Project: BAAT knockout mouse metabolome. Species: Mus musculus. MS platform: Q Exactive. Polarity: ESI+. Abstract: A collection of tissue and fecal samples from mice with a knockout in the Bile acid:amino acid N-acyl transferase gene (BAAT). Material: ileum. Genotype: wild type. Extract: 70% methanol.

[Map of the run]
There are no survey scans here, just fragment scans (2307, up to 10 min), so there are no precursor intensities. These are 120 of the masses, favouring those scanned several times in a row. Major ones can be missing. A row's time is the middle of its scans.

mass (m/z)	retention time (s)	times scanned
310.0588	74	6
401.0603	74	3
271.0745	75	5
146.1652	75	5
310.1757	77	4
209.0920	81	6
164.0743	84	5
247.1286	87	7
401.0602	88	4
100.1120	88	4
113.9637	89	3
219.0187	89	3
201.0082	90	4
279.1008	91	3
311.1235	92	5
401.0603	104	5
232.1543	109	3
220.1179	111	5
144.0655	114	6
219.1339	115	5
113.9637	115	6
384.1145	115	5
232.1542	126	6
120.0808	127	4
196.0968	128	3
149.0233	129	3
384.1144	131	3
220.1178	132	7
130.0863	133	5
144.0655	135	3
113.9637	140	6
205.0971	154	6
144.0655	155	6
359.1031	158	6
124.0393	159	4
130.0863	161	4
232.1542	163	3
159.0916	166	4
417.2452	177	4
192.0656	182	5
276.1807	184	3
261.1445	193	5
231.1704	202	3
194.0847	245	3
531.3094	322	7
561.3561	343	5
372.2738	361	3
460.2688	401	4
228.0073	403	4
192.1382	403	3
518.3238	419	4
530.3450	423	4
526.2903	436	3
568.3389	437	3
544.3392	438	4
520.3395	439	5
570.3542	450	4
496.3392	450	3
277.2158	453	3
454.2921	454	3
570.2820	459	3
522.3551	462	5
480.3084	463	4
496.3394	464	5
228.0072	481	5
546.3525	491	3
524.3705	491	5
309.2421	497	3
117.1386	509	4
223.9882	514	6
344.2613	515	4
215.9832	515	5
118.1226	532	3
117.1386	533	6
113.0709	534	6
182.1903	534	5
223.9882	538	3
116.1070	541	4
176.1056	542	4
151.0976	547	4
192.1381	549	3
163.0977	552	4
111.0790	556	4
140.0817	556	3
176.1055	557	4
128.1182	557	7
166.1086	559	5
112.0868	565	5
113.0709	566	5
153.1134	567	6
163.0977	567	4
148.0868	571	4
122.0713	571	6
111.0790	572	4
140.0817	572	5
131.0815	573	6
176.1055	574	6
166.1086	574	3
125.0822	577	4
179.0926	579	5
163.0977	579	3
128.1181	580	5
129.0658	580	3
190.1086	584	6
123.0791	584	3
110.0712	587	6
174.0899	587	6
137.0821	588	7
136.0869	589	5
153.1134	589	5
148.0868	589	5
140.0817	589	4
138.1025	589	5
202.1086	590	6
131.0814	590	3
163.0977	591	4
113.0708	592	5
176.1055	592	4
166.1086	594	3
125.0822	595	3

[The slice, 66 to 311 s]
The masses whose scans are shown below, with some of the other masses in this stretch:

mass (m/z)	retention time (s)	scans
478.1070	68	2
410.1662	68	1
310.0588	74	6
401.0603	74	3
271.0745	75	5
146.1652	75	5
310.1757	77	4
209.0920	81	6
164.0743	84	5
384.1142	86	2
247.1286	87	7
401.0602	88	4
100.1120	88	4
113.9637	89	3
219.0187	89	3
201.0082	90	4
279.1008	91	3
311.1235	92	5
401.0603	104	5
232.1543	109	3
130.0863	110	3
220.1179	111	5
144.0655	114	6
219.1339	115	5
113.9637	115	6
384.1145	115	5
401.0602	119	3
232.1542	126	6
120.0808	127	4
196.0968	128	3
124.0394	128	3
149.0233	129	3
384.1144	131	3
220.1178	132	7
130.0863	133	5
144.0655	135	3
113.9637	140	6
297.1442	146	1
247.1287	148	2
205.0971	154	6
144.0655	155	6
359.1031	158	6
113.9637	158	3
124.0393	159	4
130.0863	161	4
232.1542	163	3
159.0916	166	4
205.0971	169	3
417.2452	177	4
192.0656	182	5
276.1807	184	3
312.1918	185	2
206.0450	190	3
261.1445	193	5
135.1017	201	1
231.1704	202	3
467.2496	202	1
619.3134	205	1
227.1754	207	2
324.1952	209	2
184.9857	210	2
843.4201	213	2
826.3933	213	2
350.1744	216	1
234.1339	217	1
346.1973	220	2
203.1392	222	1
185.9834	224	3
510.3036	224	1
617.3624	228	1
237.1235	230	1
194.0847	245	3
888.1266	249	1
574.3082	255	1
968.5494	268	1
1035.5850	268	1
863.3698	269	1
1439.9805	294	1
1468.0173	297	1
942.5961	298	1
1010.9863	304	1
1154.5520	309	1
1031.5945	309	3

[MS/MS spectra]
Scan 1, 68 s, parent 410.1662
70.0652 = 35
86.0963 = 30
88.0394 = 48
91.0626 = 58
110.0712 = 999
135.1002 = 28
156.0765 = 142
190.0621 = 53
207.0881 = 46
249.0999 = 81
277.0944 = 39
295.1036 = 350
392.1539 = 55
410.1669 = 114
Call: C17H24N5O7+; most likely C17H23N5O7 as [M+H]+. No structure assigned.
Structure candidates for C17H23N5O7 [M+H]+, most likely first:
CC(=O)NC(CC(=O)O)C(=O)NC(Cc1cnc[nH]1)C(=O)N1CCCC1C(=O)O (in silico): 0.22
not listed: 0.78
Assigned peaks:
m/z 88.0394 C3H6NO2+
m/z 110.0712 C5H8N3+
m/z 156.0765 C6H10N3O2+
m/z 207.0881 C9H11N4O2+
m/z 295.1036 C12H15N4O5+
m/z 410.1669 C17H24N5O7+ (precursor)

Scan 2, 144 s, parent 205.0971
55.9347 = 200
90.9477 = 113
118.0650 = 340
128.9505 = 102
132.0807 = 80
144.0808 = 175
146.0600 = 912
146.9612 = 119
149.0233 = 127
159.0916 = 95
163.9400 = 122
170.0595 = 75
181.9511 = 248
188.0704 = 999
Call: C11H12N2O2, [M+H]+: Tryptophan or an isomer (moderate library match). OC(=O)C(N)Cc1c[nH]c2ccccc12 Ambiguous: O=C(O)CNCc1c[nH]c2ccccc12 fits too.
Assigned peaks:
m/z 118.0650 C8H8N+
m/z 132.0807 C9H10N+
m/z 144.0808 C10H10N+
m/z 146.0600 C9H8NO+
m/z 159.0916 C10H11N2+
m/z 170.0595 C11H8NO+
m/z 188.0704 C11H10NO2+

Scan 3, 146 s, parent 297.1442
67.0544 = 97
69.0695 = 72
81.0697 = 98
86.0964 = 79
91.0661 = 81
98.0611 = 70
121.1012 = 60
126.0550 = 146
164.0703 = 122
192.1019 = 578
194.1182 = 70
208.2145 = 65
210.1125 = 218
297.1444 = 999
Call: The ion is C14H21N2O5+. Class: Carboxylic acids and derivatives.
Structure candidates for C14H20N2O5 [M+H]+, most likely first:
CC(=O)NC(CCCCn1cc(O)c(=O)cc1C)C(=O)O (in silico): 0.11
CC(=O)NC(CCCCn1ccc(=O)c(O)c1C)C(=O)O (in silico): 0.05
CC(=O)NC(CCCCNCC(=O)c1ccco1)C(=O)O (in silico): 0.04
not listed: 0.80
Assigned peaks:
m/z 67.0544 C5H7+
m/z 69.0695 C5H9+
m/z 81.0697 C6H9+
m/z 86.0964 C5H12N+
m/z 121.1012 C9H13+
m/z 126.0550 C6H8NO2+
m/z 164.0703 C9H10NO2+
m/z 192.1019 C11H14NO2+
m/z 194.1182 C11H16NO2+
m/z 210.1125 C11H16NO3+
m/z 297.1444 C14H21N2O5+ (precursor)

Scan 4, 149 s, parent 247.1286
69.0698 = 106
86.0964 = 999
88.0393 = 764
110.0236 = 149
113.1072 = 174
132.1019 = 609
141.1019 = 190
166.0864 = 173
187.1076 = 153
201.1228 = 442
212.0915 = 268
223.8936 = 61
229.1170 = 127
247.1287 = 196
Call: Level 3: C10H18N2O5 | [M+H]+ | aspartylleucine or isomer | CC(C)CC(NC(=O)C(N)CC(=O)O)C(=O)O.
Assigned peaks:
m/z 69.0698 C5H9+
m/z 86.0964 C5H12N+
m/z 88.0393 C3H6NO2+
m/z 110.0236 C5H4NO2+
m/z 113.1072 C6H13N2+
m/z 132.1019 C6H14NO2+
m/z 141.1019 C7H13N2O+
m/z 166.0864 C9H12NO2+
m/z 187.1076 C8H15N2O3+
m/z 201.1228 C9H17N2O3+
m/z 212.0915 C10H14NO4+
m/z 247.1287 C10H19N2O5+ (precursor)

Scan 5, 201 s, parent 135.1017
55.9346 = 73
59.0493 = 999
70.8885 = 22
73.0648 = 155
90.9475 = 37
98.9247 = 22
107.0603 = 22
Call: Likely Diglyme, COCCOCCOC (C6H14O3, [M+H]+).
Structure candidates for C6H14O3 [M+H]+, most likely first:
Diglyme, COCCOCCOC: 0.73
not listed: 0.27
Assigned peaks:
m/z 59.0493 C3H7O+
m/z 73.0648 C4H9O+

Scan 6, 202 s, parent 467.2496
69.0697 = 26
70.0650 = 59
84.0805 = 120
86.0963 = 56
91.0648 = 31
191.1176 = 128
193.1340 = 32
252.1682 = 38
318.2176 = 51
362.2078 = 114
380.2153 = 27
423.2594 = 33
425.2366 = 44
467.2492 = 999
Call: Best ion formula, uncertain: C22H35N4O7+.
Structure candidates for C22H34N4O7 [M+H]+, most likely first:
CC(=O)NC(CCCCN=c1ccn(CCCCC(NC(C)=O)C(=O)O)c(C)c1O)C(=O)O: 0.11
not listed: 0.89
Assigned peaks:
m/z 69.0697 C5H9+
m/z 70.0650 C4H8N+
m/z 84.0805 C5H10N+
m/z 86.0963 C5H12N+
m/z 191.1176 C11H15N2O+
m/z 193.1340 C11H17N2O+
m/z 318.2176 C18H28N3O2+
m/z 362.2078 C19H28N3O4+
m/z 423.2594 C21H35N4O5+
m/z 467.2492 C22H35N4O7+ (precursor)

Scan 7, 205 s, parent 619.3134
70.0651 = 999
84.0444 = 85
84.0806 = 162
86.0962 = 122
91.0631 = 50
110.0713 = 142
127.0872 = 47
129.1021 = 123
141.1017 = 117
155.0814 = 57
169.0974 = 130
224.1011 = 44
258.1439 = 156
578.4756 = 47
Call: By mass alone: 169.0974 C8H13N2O2+, 155.0814 C7H11N2O2+, 129.1021 C6H13N2O+, 110.0713 C5H8N3+, 86.0962 C5H12N+, 84.0806 C5H10N+, 84.0444 C4H6NO+, 70.0651 C4H8N+. Possible markers: 84.0806 (lysine or pipecolate immonium), 70.0651 (proline immonium). No confident formula. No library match.

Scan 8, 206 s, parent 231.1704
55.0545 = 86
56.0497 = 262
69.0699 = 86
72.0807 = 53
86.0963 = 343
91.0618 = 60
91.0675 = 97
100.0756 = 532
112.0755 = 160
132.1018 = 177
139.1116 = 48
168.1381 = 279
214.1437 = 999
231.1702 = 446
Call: Tentatively 2-(5-aminopentanoylamino)-4-methylpentanoic acid, CC(C)CC(NC(=O)CCCCN)C(=O)O or a related isomer (C11H22N2O3, [M+H]+).
Assigned peaks:
m/z 55.0545 C4H7+
m/z 56.0497 C3H6N+
m/z 69.0699 C5H9+
m/z 72.0807 C4H10N+
m/z 86.0963 C5H12N+
m/z 100.0756 C5H10NO+
m/z 112.0755 C6H10NO+
m/z 132.1018 C6H14NO2+
m/z 139.1116 C9H15O+
m/z 168.1381 C10H18NO+
m/z 214.1437 C11H20NO3+
m/z 231.1702 C11H23N2O3+ (precursor)

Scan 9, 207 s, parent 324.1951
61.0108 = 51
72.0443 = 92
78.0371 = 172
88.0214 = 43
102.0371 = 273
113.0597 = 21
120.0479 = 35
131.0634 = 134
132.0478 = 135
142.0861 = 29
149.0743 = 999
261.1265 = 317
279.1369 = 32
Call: By mass alone: 72.0443 C3H6NO+. Formula candidates: C13H30N3O4S+ 0.32. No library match.

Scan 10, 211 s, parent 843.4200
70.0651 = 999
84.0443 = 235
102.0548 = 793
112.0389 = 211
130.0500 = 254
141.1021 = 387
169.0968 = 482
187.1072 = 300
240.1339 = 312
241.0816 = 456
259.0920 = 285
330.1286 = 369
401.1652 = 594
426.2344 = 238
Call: Best ion formula, uncertain: C35H59N10O14+. This ion alone may not settle the call.
Assigned peaks:
m/z 70.0651 C4H8N+
m/z 84.0443 C4H6NO+
m/z 102.0548 C4H8NO2+
m/z 112.0389 C5H6NO2+
m/z 130.0500 C5H8NO3+
m/z 141.1021 C7H13N2O+
m/z 169.0968 C8H13N2O2+
m/z 187.1072 C8H15N2O3+
m/z 240.1339 C11H18N3O3+
m/z 241.0816 C10H13N2O5+
m/z 259.0920 C10H15N2O6+

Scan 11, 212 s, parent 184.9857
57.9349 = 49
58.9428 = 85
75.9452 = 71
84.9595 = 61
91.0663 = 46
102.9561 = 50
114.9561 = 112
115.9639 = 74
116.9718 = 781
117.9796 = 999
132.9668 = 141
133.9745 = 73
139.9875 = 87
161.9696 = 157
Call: Likely inorganic or metal-containing ion.

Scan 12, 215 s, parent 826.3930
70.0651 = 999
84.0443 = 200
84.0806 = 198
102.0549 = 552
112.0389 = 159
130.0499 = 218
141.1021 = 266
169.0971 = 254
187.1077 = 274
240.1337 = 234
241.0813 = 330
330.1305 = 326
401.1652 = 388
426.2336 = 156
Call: C35H56N9O14+; most likely C35H55N9O14 as [M+H]+. No structure assigned.
Structure candidates for C35H55N9O14 [M+H]+, most likely first:
CC(=O)NC(CO)C(=O)NC(CCC(=O)O)C(=O)NC(C)C(=O)NC(C)C(=O)N1CCCC1C(=O)NC(C)C(=O)NC(C)C(=O)N1CCCC1C(=O)NC(C)C(=O)O (in silico): 0.21
not listed: 0.79
Assigned peaks:
m/z 70.0651 C4H8N+
m/z 84.0443 C4H6NO+
m/z 84.0806 C5H10N+
m/z 102.0549 C4H8NO2+
m/z 112.0389 C5H6NO2+
m/z 130.0499 C5H8NO3+
m/z 141.1021 C7H13N2O+
m/z 169.0971 C8H13N2O2+
m/z 187.1077 C8H15N2O3+
m/z 240.1337 C11H18N3O3+
m/z 241.0813 C10H13N2O5+

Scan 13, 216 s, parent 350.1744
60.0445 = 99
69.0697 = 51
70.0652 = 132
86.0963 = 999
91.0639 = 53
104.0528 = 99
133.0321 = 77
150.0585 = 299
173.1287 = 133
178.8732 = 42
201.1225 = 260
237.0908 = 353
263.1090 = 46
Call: Tentatively Ile-Ser-Met, CCC(C)C(N)C(=O)NC(CO)C(=O)NC(CCSC)C(=O)O or a related isomer (C14H27N3O5S, [M+H]+). Class: Polypeptides.
Assigned peaks:
m/z 60.0445 C2H6NO+
m/z 69.0697 C5H9+
m/z 70.0652 C4H8N+
m/z 86.0963 C5H12N+
m/z 104.0528 C4H10NS+
m/z 133.0321 C5H9O2S+
m/z 150.0585 C5H12NO2S+
m/z 173.1287 C8H17N2O2+
m/z 201.1225 C9H17N2O3+
m/z 237.0908 C8H17N2O4S+

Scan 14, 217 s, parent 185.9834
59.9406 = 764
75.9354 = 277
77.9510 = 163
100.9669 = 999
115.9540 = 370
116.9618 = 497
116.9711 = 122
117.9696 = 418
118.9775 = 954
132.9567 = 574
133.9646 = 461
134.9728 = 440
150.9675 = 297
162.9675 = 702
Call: Likely inorganic or metal-containing ion.

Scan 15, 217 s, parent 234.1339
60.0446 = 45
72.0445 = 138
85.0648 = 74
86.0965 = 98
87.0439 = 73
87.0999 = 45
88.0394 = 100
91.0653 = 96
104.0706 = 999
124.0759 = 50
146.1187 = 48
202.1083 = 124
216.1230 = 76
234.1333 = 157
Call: [M+H]+ of C10H19NO5; best candidate, uncertain: Methyl pantothenate, COC(=O)CCNC(=O)C(O)C(C)(C)CO. Class: Carboxylic acids and derivatives.
Structure candidates for C10H19NO5 [M+H]+, most likely first:
Methyl pantothenate, COC(=O)CCNC(=O)C(O)C(C)(C)CO: 0.61
not listed: 0.39
Assigned peaks:
m/z 60.0446 C2H6NO+
m/z 72.0445 C3H6NO+
m/z 85.0648 C5H9O+
m/z 86.0965 C5H12N+
m/z 87.0439 C4H7O2+
m/z 88.0394 C3H6NO2+
m/z 104.0706 C4H10NO2+
m/z 124.0759 C7H10NO+
m/z 216.1230 C10H18NO4+
m/z 234.1333 C10H20NO5+ (precursor)

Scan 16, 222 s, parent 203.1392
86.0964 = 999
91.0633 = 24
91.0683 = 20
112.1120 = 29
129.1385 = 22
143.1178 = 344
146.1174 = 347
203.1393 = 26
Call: Tentatively methyl (2S)-2-[(2-aminoacetyl)amino]-4-methylpentanoate, COC(=O)C(CC(C)C)NC(=O)CN or a related isomer (C9H18N2O3, [M+H]+). Class: Carboxylic acids and derivatives.
Assigned peaks:
m/z 86.0964 C5H12N+
m/z 143.1178 C7H15N2O+
m/z 146.1174 C7H16NO2+
m/z 203.1393 C9H19N2O3+ (precursor)

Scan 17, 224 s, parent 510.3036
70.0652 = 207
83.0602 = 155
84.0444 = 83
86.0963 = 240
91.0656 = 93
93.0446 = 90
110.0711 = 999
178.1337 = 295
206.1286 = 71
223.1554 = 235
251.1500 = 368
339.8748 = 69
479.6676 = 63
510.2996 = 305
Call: C23H40N7O6+; most likely C23H39N7O6 as [M+H]+. No structure assigned. This scan alone may not settle the call.
Assigned peaks:
m/z 70.0652 C4H8N+
m/z 83.0602 C4H7N2+
m/z 84.0444 C4H6NO+
m/z 86.0963 C5H12N+
m/z 93.0446 C5H5N2+
m/z 110.0711 C5H8N3+
m/z 178.1337 C10H16N3+
m/z 206.1286 C11H16N3O+
m/z 223.1554 C11H19N4O+
m/z 251.1500 C12H19N4O2+
m/z 510.2996 C23H40N7O6+ (precursor)

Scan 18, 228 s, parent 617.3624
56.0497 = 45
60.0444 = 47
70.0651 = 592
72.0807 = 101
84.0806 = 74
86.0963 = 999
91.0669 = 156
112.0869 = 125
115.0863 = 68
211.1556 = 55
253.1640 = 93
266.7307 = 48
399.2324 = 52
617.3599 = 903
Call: C26H49N8O9+; most likely C26H48N8O9 as [M+H]+. No structure assigned.
Assigned peaks:
m/z 56.0497 C3H6N+
m/z 60.0444 C2H6NO+
m/z 70.0651 C4H8N+
m/z 72.0807 C4H10N+
m/z 84.0806 C5H10N+
m/z 86.0963 C5H12N+
m/z 112.0869 C5H10N3+
m/z 115.0863 C5H11N2O+
m/z 211.1556 C10H19N4O+
m/z 253.1640 C11H25O6+
m/z 399.2324 C16H35N2O9+
m/z 617.3599 C26H49N8O9+ (precursor)

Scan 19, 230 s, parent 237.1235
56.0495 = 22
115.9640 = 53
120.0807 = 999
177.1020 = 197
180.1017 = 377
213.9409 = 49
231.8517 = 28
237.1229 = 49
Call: [M+H]+ of C12H16N2O3; probably methyl (2S)-2-[(2-aminoacetyl)amino]-3-phenylpropanoate, COC(=O)C(Cc1ccccc1)NC(=O)CN or a near isomer. Class: Carboxylic acids and derivatives.
Assigned peaks:
m/z 120.0807 C8H10N+
m/z 177.1020 C10H13N2O+
m/z 180.1017 C10H14NO2+
m/z 237.1229 C12H17N2O3+ (precursor)

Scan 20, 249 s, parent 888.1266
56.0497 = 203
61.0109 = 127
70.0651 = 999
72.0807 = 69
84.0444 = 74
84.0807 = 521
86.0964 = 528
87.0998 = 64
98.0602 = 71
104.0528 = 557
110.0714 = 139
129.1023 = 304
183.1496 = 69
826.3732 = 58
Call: By mass alone: 129.1023 C6H13N2O+, 110.0714 C5H8N3+, 98.0602 C5H8NO+, 86.0964 C5H12N+, 84.0807 C5H10N+, 84.0444 C4H6NO+, 72.0807 C4H10N+, 70.0651 C4H8N+, 56.0497 C3H6N+. Possible markers: 86.0964 (leucine or isoleucine immonium), 84.0807 (lysine or pipecolate immonium), 70.0651 (proline immonium). No confident formula. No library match.

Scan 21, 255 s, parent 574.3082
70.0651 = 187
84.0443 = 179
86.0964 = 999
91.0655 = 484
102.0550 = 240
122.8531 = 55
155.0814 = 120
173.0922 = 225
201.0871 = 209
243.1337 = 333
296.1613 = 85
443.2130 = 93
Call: C25H44N5O10+; most likely C25H43N5O10 as [M+H]+. No structure assigned.
Structure candidates for C25H43N5O10 [M+H]+, most likely first:
CC(C)CC(NC(=O)C(CCC(=O)O)NC(=O)C(CC(C)C)NC(=O)C(C)NC(=O)C(N)CCC(=O)O)C(=O)O (in silico): 0.07
CCC(C)C(NC(=O)C(CCC(=O)O)NC(=O)C(CC(C)C)NC(=O)C(C)NC(=O)C(N)CCC(=O)O)C(=O)O (in silico): 0.03
not listed: 0.90
Assigned peaks:
m/z 70.0651 C4H8N+
m/z 84.0443 C4H6NO+
m/z 86.0964 C5H12N+
m/z 102.0550 C4H8NO2+
m/z 155.0814 C7H11N2O2+
m/z 173.0922 C7H13N2O3+
m/z 201.0871 C8H13N2O4+
m/z 243.1337 C11H19N2O4+
m/z 443.2130 C19H31N4O8+

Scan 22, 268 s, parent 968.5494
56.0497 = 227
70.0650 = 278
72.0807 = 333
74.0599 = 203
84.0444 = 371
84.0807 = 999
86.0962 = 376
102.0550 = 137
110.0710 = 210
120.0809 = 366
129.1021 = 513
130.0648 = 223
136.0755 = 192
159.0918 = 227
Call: By mass alone: 159.0918 C10H11N2+, 136.0755 C8H10NO+, 130.0648 C9H8N+, 129.1021 C6H13N2O+, 120.0809 C8H10N+, 110.0710 C5H8N3+, 102.0550 C4H8NO2+, 86.0962 C5H12N+, 84.0807 C5H10N+, 84.0444 C4H6NO+, 74.0599 C3H8NO+, 72.0807 C4H10N+, 70.0650 C4H8N+, 56.0497 C3H6N+. Possible markers: 159.0918 (tryptophan immonium), 136.0755 (tyrosine immonium), 130.0648 (indole methylene). No confident formula. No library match.

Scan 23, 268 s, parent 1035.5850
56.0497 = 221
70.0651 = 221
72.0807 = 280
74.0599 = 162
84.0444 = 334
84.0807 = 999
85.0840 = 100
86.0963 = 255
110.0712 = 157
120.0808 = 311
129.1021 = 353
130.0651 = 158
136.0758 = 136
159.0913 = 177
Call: Best ion formula, uncertain: C52H79N10O12+. This ion alone may not settle the call.
Assigned peaks:
m/z 56.0497 C3H6N+
m/z 70.0651 C4H8N+
m/z 72.0807 C4H10N+
m/z 74.0599 C3H8NO+
m/z 84.0444 C4H6NO+
m/z 84.0807 C5H10N+
m/z 86.0963 C5H12N+
m/z 110.0712 C5H8N3+
m/z 120.0808 C8H10N+
m/z 129.1021 C6H13N2O+
m/z 130.0651 C9H8N+
m/z 136.0758 C8H10NO+
m/z 159.0913 C10H11N2+

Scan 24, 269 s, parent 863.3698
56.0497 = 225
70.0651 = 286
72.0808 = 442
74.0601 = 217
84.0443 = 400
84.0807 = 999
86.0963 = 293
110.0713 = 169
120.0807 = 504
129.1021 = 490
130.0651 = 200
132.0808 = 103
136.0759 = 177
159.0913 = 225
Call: By mass alone: 159.0913 C10H11N2+, 136.0759 C8H10NO+, 132.0808 C9H10N+, 130.0651 C9H8N+, 129.1021 C6H13N2O+, 120.0807 C8H10N+, 110.0713 C5H8N3+, 86.0963 C5H12N+, 84.0807 C5H10N+, 84.0443 C4H6NO+, 74.0601 C3H8NO+, 72.0808 C4H10N+, 70.0651 C4H8N+, 56.0497 C3H6N+. Possible markers: 159.0913 (tryptophan immonium), 136.0759 (tyrosine immonium), 130.0651 (indole methylene). No confident formula. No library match.

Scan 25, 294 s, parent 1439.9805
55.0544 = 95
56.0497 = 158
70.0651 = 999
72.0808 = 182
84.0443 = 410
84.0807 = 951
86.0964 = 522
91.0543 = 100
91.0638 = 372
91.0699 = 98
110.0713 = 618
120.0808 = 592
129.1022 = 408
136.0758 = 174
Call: By mass alone: 136.0758 C8H10NO+, 129.1022 C6H13N2O+, 120.0808 C8H10N+, 110.0713 C5H8N3+, 91.0543 C7H7+, 86.0964 C5H12N+, 84.0807 C5H10N+, 84.0443 C4H6NO+, 72.0808 C4H10N+, 70.0651 C4H8N+, 56.0497 C3H6N+, 55.0544 C4H7+. Possible markers: 136.0758 (tyrosine immonium), 120.0808 (phenylalanine immonium), 110.0713 (histidine immonium). No confident formula. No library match.

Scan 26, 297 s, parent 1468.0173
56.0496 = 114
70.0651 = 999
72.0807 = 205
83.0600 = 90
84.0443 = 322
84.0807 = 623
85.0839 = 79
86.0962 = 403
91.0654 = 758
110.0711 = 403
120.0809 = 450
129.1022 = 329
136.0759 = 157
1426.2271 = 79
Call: By mass alone: 136.0759 C8H10NO+, 129.1022 C6H13N2O+, 120.0809 C8H10N+, 110.0711 C5H8N3+, 86.0962 C5H12N+, 84.0807 C5H10N+, 84.0443 C4H6NO+, 83.0600 C4H7N2+, 72.0807 C4H10N+, 70.0651 C4H8N+, 56.0496 C3H6N+. Possible markers: 136.0759 (tyrosine immonium), 120.0809 (phenylalanine immonium), 110.0711 (histidine immonium). No confident formula. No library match.

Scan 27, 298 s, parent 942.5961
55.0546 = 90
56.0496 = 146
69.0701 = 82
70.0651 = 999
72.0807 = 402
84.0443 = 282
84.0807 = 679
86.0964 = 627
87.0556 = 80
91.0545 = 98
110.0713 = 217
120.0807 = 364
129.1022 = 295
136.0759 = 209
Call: By mass alone: 136.0759 C8H10NO+, 129.1022 C6H13N2O+, 120.0807 C8H10N+, 110.0713 C5H8N3+, 91.0545 C7H7+, 87.0556 C3H7N2O+, 86.0964 C5H12N+, 84.0807 C5H10N+, 84.0443 C4H6NO+, 72.0807 C4H10N+, 70.0651 C4H8N+, 69.0701 C5H9+, 56.0496 C3H6N+, 55.0546 C4H7+. Possible markers: 136.0759 (tyrosine immonium), 120.0807 (phenylalanine immonium), 110.0713 (histidine immonium). No confident formula. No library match.

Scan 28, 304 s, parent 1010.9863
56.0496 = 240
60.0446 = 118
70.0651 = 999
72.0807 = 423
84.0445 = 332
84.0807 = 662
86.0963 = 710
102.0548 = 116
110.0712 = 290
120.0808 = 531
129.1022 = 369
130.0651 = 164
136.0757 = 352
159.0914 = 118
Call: By mass alone: 159.0914 C10H11N2+, 136.0757 C8H10NO+, 130.0651 C9H8N+, 129.1022 C6H13N2O+, 120.0808 C8H10N+, 110.0712 C5H8N3+, 102.0548 C4H8NO2+, 86.0963 C5H12N+, 84.0807 C5H10N+, 84.0445 C4H6NO+, 72.0807 C4H10N+, 70.0651 C4H8N+, 60.0446 C2H6NO+, 56.0496 C3H6N+. Possible markers: 136.0757 (tyrosine immonium), 130.0651 (indole methylene), 120.0808 (phenylalanine immonium). No confident formula. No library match.

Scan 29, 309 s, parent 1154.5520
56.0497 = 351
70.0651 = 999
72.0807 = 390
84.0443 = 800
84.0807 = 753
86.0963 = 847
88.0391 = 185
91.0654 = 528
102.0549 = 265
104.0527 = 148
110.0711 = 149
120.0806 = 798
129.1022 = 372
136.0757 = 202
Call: By mass alone: 136.0757 C8H10NO+, 129.1022 C6H13N2O+, 120.0806 C8H10N+, 110.0711 C5H8N3+, 102.0549 C4H8NO2+, 88.0391 C3H6NO2+, 86.0963 C5H12N+, 84.0807 C5H10N+, 84.0443 C4H6NO+, 72.0807 C4H10N+, 70.0651 C4H8N+, 56.0497 C3H6N+. Possible markers: 136.0757 (tyrosine immonium), 120.0806 (phenylalanine immonium), 86.0963 (leucine or isoleucine immonium). No confident formula. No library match.

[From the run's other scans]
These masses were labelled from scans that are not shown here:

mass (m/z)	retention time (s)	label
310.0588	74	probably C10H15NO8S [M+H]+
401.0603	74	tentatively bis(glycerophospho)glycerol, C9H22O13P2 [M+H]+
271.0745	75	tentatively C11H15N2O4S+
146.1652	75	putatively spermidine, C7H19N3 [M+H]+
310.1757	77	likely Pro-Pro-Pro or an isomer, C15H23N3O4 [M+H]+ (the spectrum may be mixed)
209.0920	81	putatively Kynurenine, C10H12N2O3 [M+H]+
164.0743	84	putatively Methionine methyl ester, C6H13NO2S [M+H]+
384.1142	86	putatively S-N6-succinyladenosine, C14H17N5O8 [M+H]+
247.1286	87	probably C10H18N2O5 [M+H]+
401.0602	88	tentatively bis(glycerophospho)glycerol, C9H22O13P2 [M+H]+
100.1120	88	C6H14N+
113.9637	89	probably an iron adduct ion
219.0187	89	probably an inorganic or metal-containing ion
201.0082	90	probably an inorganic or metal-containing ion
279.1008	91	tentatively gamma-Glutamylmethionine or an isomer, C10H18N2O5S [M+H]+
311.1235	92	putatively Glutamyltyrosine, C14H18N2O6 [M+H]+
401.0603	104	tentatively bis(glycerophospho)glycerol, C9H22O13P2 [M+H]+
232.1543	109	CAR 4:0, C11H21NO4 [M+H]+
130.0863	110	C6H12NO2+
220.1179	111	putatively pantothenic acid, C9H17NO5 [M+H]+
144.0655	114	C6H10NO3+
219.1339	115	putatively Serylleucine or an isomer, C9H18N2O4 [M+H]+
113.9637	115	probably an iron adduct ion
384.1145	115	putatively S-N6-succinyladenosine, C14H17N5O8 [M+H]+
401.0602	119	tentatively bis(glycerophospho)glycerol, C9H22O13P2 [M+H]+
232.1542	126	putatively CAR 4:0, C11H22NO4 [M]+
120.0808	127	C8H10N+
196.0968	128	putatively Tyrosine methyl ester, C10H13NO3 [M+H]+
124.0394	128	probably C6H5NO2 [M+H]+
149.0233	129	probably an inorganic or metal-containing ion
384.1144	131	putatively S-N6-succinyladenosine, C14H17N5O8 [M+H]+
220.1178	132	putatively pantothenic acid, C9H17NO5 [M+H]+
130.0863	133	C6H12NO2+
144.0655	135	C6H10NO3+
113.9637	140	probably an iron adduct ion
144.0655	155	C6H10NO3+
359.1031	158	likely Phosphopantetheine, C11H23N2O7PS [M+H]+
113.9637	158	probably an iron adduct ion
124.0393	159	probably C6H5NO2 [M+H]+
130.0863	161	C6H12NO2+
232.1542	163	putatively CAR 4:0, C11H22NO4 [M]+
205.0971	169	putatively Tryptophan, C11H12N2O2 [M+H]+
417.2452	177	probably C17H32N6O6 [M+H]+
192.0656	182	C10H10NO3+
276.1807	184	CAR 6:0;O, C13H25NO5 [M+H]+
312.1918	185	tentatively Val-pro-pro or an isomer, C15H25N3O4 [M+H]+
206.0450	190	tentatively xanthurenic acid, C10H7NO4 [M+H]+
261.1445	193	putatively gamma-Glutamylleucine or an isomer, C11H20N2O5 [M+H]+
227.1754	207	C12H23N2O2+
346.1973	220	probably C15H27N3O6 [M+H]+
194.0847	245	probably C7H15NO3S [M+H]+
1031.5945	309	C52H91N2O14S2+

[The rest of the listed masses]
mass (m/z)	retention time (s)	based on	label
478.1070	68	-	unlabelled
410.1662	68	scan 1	probably C17H23N5O7 [M+H]+
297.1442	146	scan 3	C14H21N2O5+
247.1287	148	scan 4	tentatively aspartylleucine or an isomer, C10H18N2O5 [M+H]+
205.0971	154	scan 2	tentatively Tryptophan or an isomer, C11H12N2O2 [M+H]+
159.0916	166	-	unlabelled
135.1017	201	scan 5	likely Diglyme, C6H14O3 [M+H]+, usually a lab contaminant
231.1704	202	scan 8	tentatively 2-(5-aminopentanoylamino)-4-methylpentanoic acid or an isomer, C11H22N2O3 [M+H]+
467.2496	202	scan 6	tentatively C22H35N4O7+
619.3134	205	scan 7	unlabelled
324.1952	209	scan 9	unlabelled
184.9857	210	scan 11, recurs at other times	probably an inorganic or metal-containing ion (perhaps background, or a peak's tail)
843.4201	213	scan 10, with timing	probably [M+NH4]+ of the molecule that gives 826.3933 (C35H55N9O14)
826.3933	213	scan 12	probably C35H55N9O14 [M+H]+
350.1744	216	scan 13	tentatively Ile-Ser-Met or an isomer, C14H27N3O5S [M+H]+
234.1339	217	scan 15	tentatively Methyl pantothenate, C10H19NO5 [M+H]+
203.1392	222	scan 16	tentatively methyl (2S)-2-[(2-aminoacetyl)amino]-4-methylpentanoate or an isomer, C9H18N2O3 [M+H]+
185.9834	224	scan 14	probably an inorganic or metal-containing ion
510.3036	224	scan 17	probably C23H39N7O6 [M+H]+
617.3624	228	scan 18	probably C26H48N8O9 [M+H]+
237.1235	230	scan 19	likely methyl (2S)-2-[(2-aminoacetyl)amino]-3-phenylpropanoate or an isomer, C12H16N2O3 [M+H]+
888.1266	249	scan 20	unlabelled
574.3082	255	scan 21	probably C25H43N5O10 [M+H]+
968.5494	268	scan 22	unlabelled
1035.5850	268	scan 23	tentatively C52H79N10O12+
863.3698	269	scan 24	unlabelled
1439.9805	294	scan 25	unlabelled
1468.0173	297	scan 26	unlabelled
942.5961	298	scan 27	unlabelled
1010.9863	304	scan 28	unlabelled
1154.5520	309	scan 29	unlabelled

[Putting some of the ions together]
- At 213 s, 2 masses probably come from one molecule, C35H55N9O14: 826.3933 [M+H]+ and 843.4201 [M+NH4]+.